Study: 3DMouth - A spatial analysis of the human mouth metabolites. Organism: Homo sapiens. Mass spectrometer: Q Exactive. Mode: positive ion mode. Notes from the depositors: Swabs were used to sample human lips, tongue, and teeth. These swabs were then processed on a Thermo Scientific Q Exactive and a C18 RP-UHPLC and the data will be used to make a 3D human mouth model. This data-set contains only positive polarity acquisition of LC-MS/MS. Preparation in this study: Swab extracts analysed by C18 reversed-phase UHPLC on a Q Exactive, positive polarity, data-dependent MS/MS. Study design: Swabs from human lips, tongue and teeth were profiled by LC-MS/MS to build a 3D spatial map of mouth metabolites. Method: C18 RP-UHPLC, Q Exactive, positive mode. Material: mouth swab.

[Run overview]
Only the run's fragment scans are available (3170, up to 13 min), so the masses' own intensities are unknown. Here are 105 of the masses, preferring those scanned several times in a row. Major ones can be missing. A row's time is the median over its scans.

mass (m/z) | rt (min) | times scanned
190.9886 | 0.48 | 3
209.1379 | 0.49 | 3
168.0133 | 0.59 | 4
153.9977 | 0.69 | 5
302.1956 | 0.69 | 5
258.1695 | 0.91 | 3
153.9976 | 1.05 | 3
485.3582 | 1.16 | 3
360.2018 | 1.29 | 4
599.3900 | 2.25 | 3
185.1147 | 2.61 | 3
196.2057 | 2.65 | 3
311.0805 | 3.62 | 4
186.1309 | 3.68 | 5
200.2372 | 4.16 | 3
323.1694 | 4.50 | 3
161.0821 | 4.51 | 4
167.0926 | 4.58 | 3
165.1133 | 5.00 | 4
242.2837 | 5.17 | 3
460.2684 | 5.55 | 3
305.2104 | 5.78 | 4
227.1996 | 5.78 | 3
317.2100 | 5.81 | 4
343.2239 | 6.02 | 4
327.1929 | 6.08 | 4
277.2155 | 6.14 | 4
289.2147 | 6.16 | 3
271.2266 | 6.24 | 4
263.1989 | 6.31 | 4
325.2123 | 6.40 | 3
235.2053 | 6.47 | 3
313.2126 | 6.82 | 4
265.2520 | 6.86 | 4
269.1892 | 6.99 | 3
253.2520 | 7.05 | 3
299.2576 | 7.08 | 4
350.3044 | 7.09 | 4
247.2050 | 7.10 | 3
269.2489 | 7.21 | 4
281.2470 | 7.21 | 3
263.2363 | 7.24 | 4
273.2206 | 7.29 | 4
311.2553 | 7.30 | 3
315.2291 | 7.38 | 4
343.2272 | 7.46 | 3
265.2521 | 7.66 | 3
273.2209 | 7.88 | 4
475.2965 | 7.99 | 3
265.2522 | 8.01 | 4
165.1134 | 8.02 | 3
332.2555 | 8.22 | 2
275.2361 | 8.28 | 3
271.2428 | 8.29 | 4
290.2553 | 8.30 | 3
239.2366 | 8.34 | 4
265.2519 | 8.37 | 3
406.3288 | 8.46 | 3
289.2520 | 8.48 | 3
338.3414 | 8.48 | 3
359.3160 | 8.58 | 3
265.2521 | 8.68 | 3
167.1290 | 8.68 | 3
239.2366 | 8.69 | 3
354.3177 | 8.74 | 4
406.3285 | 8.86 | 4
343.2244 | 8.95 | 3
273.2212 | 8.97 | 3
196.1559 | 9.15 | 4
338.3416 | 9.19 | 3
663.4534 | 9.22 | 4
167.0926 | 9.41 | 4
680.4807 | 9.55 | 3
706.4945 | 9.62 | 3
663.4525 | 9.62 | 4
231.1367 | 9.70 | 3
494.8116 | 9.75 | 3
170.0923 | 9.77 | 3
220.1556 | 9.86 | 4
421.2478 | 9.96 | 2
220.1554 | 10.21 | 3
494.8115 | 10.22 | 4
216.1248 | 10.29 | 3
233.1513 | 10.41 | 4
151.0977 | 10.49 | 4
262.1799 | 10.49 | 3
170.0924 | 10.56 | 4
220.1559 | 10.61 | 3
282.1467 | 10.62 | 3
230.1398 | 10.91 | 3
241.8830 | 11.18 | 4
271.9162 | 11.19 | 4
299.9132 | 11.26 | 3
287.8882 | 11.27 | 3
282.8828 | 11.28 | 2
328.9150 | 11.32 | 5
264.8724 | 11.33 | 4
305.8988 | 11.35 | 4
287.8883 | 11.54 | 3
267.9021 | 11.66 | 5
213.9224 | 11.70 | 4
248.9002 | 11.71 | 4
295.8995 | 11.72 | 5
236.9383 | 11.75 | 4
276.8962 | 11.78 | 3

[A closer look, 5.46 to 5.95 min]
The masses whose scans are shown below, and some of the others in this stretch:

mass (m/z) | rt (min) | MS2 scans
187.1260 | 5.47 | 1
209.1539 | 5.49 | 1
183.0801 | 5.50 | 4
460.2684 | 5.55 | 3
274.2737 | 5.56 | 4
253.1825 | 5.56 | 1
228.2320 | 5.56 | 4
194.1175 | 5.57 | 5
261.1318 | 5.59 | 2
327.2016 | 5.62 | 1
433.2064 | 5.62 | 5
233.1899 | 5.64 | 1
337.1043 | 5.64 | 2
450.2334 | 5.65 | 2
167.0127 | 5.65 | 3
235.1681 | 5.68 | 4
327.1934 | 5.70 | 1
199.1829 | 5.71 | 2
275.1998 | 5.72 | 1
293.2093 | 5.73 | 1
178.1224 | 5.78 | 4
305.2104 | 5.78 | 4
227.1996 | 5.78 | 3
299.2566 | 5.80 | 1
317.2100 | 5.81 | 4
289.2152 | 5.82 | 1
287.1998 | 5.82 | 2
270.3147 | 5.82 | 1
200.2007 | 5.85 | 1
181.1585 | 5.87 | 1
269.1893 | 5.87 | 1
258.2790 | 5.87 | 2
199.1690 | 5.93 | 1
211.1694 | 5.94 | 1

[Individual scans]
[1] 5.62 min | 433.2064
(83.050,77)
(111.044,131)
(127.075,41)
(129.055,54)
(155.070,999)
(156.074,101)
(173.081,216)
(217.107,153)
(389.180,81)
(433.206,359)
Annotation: Tentatively 1,4,7,14,17,20-hexaoxacyclohexacosane-8,13,21,26-tetrone, O=C1CCCCC(=O)OCCOCCOC(=O)CCCCC(=O)OCCOCCO1 (C20H32O10, [M+H]+). Confidence 0.67. Likely class: Carboxylic acids and derivatives.
Structure candidates for C20H32O10 [M+H]+, most likely first: 1,4,7,14,17,20-hexaoxacyclohexacosane-8,13,21,26-tetrone, O=C1CCCCC(=O)OCCOCCOC(=O)CCCCC(=O)OCCOCCO1 67%; not listed 33%
Peak assignments: 83.050 C5H7O+; 111.044 C6H7O2+; 127.075 C7H11O2+; 129.055 C6H9O3+; 155.070 C8H11O3+; 173.081 C8H13O4+; 433.206 precursor

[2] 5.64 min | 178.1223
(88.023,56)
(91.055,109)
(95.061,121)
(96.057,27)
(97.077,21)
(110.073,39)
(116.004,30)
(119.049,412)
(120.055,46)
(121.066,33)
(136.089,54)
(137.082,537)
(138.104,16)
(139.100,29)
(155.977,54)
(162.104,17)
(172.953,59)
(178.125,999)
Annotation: Mass differences fit C3H9N to 119.049. Fragments with one fitting formula: 91.055 C7H7+. Commonly read as 91.055 (benzyl or tropylium), though other structures fit. No confident formula. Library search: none.

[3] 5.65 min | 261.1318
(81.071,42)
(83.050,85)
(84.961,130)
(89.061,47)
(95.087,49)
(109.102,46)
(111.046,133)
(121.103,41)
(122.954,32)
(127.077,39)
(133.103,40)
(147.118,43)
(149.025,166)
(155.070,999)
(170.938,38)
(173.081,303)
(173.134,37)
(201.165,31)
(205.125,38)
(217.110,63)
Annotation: Probably not a sample metabolite as such: magnesium adduct ion, MgC12H19N3O2+. Confidence 0.65.

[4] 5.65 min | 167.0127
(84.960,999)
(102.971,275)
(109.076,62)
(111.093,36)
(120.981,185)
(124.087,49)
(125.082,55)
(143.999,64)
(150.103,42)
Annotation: Likely inorganic or metal-containing ion. Confidence 0.80.

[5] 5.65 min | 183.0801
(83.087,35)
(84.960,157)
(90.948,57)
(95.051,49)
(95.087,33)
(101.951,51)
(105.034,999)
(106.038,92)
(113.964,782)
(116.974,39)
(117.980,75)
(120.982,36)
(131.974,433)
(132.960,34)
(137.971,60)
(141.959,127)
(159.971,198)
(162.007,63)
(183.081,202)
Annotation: C13H10O, seen as [M+H]+; assigned to Benzophenone, O=C(c1ccccc1)c1ccccc1. Some main peaks are unassigned, so the spectrum may be mixed.

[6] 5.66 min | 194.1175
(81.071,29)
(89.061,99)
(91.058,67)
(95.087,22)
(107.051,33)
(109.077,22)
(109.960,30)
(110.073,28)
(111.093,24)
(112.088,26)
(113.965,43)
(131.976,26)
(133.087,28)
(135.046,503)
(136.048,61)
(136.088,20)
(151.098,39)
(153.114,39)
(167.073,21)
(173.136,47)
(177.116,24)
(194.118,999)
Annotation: Composition C11H16NO2+; not identified further. This scan alone may not settle the call.

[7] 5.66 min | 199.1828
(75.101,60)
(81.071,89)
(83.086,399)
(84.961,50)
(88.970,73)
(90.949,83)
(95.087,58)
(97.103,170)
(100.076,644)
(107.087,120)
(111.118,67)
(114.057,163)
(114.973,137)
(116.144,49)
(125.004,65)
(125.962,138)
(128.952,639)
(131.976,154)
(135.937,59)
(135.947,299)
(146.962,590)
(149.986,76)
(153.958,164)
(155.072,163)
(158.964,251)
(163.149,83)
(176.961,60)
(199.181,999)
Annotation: Fragments with one fitting formula: 116.144 C7H18N+, 100.076 C5H10NO+, 95.087 C7H11+, 83.086 C6H11+. No confident formula. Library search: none.

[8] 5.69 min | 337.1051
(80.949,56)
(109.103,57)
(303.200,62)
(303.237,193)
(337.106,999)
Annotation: Composition C18H18NaO5+; not identified further. This ion alone may not settle the call.

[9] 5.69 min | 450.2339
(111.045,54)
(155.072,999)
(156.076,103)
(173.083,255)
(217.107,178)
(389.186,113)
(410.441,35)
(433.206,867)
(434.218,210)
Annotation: Composition C20H36NO10+; not identified further. This ion alone may not settle the call.

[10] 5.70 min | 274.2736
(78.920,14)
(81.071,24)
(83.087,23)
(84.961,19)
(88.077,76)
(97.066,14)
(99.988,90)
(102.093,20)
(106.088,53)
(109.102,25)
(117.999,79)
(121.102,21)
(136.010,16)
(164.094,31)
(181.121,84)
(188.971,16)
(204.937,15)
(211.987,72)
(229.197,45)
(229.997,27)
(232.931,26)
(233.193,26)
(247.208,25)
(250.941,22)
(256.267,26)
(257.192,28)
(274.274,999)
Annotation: Composition C16H36NO2+; not identified further.

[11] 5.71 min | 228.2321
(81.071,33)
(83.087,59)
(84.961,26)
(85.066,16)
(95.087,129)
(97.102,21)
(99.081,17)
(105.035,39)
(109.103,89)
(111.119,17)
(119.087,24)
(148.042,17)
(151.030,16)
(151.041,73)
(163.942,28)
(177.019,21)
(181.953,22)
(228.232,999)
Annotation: Tentative composition C14H30NO+. This scan alone may not settle the call.

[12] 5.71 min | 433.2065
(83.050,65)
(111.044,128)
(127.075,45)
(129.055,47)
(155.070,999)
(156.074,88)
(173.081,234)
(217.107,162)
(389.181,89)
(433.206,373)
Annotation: Tentatively 1,4,7,14,17,20-hexaoxacyclohexacosane-8,13,21,26-tetrone, O=C1CCCCC(=O)OCCOCCOC(=O)CCCCC(=O)OCCOCCO1 (C20H32O10, [M+H]+). Confidence 0.67. Likely class: Carboxylic acids and derivatives.
Structure candidates for C20H32O10 [M+H]+, most likely first: 1,4,7,14,17,20-hexaoxacyclohexacosane-8,13,21,26-tetrone, O=C1CCCCC(=O)OCCOCCOC(=O)CCCCC(=O)OCCOCCO1 67%; not listed 33%
Peak assignments: 83.050 C5H7O+; 111.044 C6H7O2+; 127.075 C7H11O2+; 129.055 C6H9O3+; 155.070 C8H11O3+; 173.081 C8H13O4+; 217.107 C10H17O5+; 389.181 C18H29O9+ loss of C2H4O; 433.206 precursor

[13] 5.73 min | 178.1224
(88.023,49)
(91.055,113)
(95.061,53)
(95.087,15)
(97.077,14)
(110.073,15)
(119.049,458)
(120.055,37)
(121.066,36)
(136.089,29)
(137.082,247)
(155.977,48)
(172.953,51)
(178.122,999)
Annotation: Composition C11H16NO+; not identified further. This scan alone may not settle the call. Confidence 0.97.
Peak assignments: 91.055 C7H7+ loss of C4H9NO; 119.049 C8H7O+ loss of C3H9N; 121.066 C8H9O+ loss of C3H7N; 178.122 precursor

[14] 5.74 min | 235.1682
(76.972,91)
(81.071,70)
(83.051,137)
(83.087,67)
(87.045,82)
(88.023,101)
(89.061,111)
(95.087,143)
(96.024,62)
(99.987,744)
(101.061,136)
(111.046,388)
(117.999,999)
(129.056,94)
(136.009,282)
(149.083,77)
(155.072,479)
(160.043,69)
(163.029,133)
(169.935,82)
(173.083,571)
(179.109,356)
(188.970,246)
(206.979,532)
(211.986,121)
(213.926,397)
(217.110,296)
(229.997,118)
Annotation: Fragments with one fitting formula: 95.087 C7H11+, 87.045 C4H7O2+, 81.071 C6H9+. No confident formula. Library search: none.

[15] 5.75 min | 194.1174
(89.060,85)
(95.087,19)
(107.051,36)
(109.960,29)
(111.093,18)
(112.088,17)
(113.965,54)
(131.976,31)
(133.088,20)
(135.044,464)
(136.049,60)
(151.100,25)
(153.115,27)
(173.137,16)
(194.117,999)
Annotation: Composition C11H16NO2+; not identified further. This scan alone may not settle the call. Confidence 0.97.
Peak assignments: 135.044 C8H7O2+ loss of C3H9N; 194.117 precursor

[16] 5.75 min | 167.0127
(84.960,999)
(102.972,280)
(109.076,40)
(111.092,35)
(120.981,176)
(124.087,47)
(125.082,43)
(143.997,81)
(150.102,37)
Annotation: Likely inorganic or metal-containing ion. Confidence 0.80.

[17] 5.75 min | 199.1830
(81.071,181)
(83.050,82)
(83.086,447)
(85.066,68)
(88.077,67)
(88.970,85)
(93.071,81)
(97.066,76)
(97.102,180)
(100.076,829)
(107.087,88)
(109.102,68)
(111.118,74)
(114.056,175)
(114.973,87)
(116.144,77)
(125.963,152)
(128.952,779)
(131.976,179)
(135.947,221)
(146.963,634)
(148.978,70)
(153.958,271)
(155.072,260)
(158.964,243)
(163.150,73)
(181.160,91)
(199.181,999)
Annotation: Fragments with one fitting formula: 116.144 C7H18N+, 97.066 C6H9O+, 85.066 C5H9O+, 83.086 C6H11+. No confident formula. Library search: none.

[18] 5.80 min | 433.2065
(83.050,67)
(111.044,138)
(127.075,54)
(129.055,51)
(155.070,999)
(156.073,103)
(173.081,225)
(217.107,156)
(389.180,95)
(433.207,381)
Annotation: Tentatively 1,4,7,14,17,20-hexaoxacyclohexacosane-8,13,21,26-tetrone, O=C1CCCCC(=O)OCCOCCOC(=O)CCCCC(=O)OCCOCCO1 (C20H32O10, [M+H]+). Confidence 0.67. Likely class: Carboxylic acids and derivatives.
Structure candidates for C20H32O10 [M+H]+, most likely first: 1,4,7,14,17,20-hexaoxacyclohexacosane-8,13,21,26-tetrone, O=C1CCCCC(=O)OCCOCCOC(=O)CCCCC(=O)OCCOCCO1 67%; not listed 33%
Peak assignments: 83.050 C5H7O+; 111.044 C6H7O2+; 127.075 C7H11O2+; 129.055 C6H9O3+; 155.070 C8H11O3+; 173.081 C8H13O4+; 217.107 C10H17O5+; 433.207 precursor

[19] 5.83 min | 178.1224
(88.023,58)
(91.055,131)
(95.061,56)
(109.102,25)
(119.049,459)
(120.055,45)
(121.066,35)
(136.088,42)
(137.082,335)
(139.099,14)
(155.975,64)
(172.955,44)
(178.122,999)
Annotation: Composition C11H16NO+; not identified further. This scan alone may not settle the call. Confidence 0.97.
Peak assignments: 91.055 C7H7+ loss of C4H9NO; 109.102 C8H13+ loss of C3H3NO; 119.049 C8H7O+ loss of C3H9N; 178.122 precursor

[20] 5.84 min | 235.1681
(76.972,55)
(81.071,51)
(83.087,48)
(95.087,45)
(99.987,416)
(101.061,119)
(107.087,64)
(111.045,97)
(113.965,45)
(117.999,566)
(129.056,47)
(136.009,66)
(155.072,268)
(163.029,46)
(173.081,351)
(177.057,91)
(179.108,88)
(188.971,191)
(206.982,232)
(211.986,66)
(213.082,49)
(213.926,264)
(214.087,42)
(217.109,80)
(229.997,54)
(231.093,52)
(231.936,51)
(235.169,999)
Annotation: Fragments with one fitting formula: 101.061 C5H9O2+, 95.087 C7H11+. No confident formula. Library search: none.

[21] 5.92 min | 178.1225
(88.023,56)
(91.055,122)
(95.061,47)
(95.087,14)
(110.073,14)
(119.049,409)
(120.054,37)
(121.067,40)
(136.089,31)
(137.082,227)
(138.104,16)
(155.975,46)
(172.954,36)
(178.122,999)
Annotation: Composition C11H16NO+; not identified further. This scan alone may not settle the call. Confidence 0.94.
Peak assignments: 91.055 C7H7+ loss of C4H9NO; 119.049 C8H7O+ loss of C3H9N; 178.122 precursor

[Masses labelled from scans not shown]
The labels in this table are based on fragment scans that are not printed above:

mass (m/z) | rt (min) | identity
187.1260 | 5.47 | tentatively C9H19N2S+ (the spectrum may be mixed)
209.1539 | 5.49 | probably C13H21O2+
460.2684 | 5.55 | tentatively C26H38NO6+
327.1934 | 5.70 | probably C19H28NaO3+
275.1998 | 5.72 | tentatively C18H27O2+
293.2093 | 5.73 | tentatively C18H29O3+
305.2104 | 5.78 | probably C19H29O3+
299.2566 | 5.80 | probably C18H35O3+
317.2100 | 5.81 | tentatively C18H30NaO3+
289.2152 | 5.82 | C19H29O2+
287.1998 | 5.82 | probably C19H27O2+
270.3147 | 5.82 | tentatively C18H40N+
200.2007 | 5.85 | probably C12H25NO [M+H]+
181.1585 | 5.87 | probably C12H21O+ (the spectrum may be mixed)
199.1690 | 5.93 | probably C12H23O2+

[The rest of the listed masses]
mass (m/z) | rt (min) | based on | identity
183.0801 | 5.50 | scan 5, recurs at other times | likely Benzophenone, C13H10O [M+H]+ (the spectrum may be mixed), usually a lab contaminant (perhaps background, or a peak's tail)
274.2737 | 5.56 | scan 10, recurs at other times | probably C16H36NO2+ (perhaps background, or a peak's tail)
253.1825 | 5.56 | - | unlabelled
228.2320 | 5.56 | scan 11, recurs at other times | tentatively C14H30NO+ (perhaps background, or a peak's tail)
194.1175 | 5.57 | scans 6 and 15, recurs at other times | probably C11H16NO2+ (perhaps background, or a peak's tail)
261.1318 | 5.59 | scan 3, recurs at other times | probably a magnesium adduct ion (perhaps background, or a peak's tail)
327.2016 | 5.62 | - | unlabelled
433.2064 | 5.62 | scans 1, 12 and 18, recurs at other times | tentatively 1,4,7,14,17,20-hexaoxacyclohexacosane-8,13,21,26-tetrone, C20H32O10 [M+H]+, usually a lab contaminant (perhaps background, or a peak's tail)
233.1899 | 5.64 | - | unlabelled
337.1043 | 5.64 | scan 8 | probably C18H18NaO5+
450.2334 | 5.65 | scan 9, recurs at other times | probably C20H36NO10+ (perhaps background, or a peak's tail)
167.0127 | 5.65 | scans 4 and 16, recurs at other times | probably an inorganic or metal-containing ion (perhaps background, or a peak's tail)
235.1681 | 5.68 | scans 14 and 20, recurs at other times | unlabelled (perhaps background, or a peak's tail)
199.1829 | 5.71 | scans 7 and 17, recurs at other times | unlabelled (perhaps background, or a peak's tail)
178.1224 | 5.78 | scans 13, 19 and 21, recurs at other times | probably C11H16NO+ (perhaps background, or a peak's tail)
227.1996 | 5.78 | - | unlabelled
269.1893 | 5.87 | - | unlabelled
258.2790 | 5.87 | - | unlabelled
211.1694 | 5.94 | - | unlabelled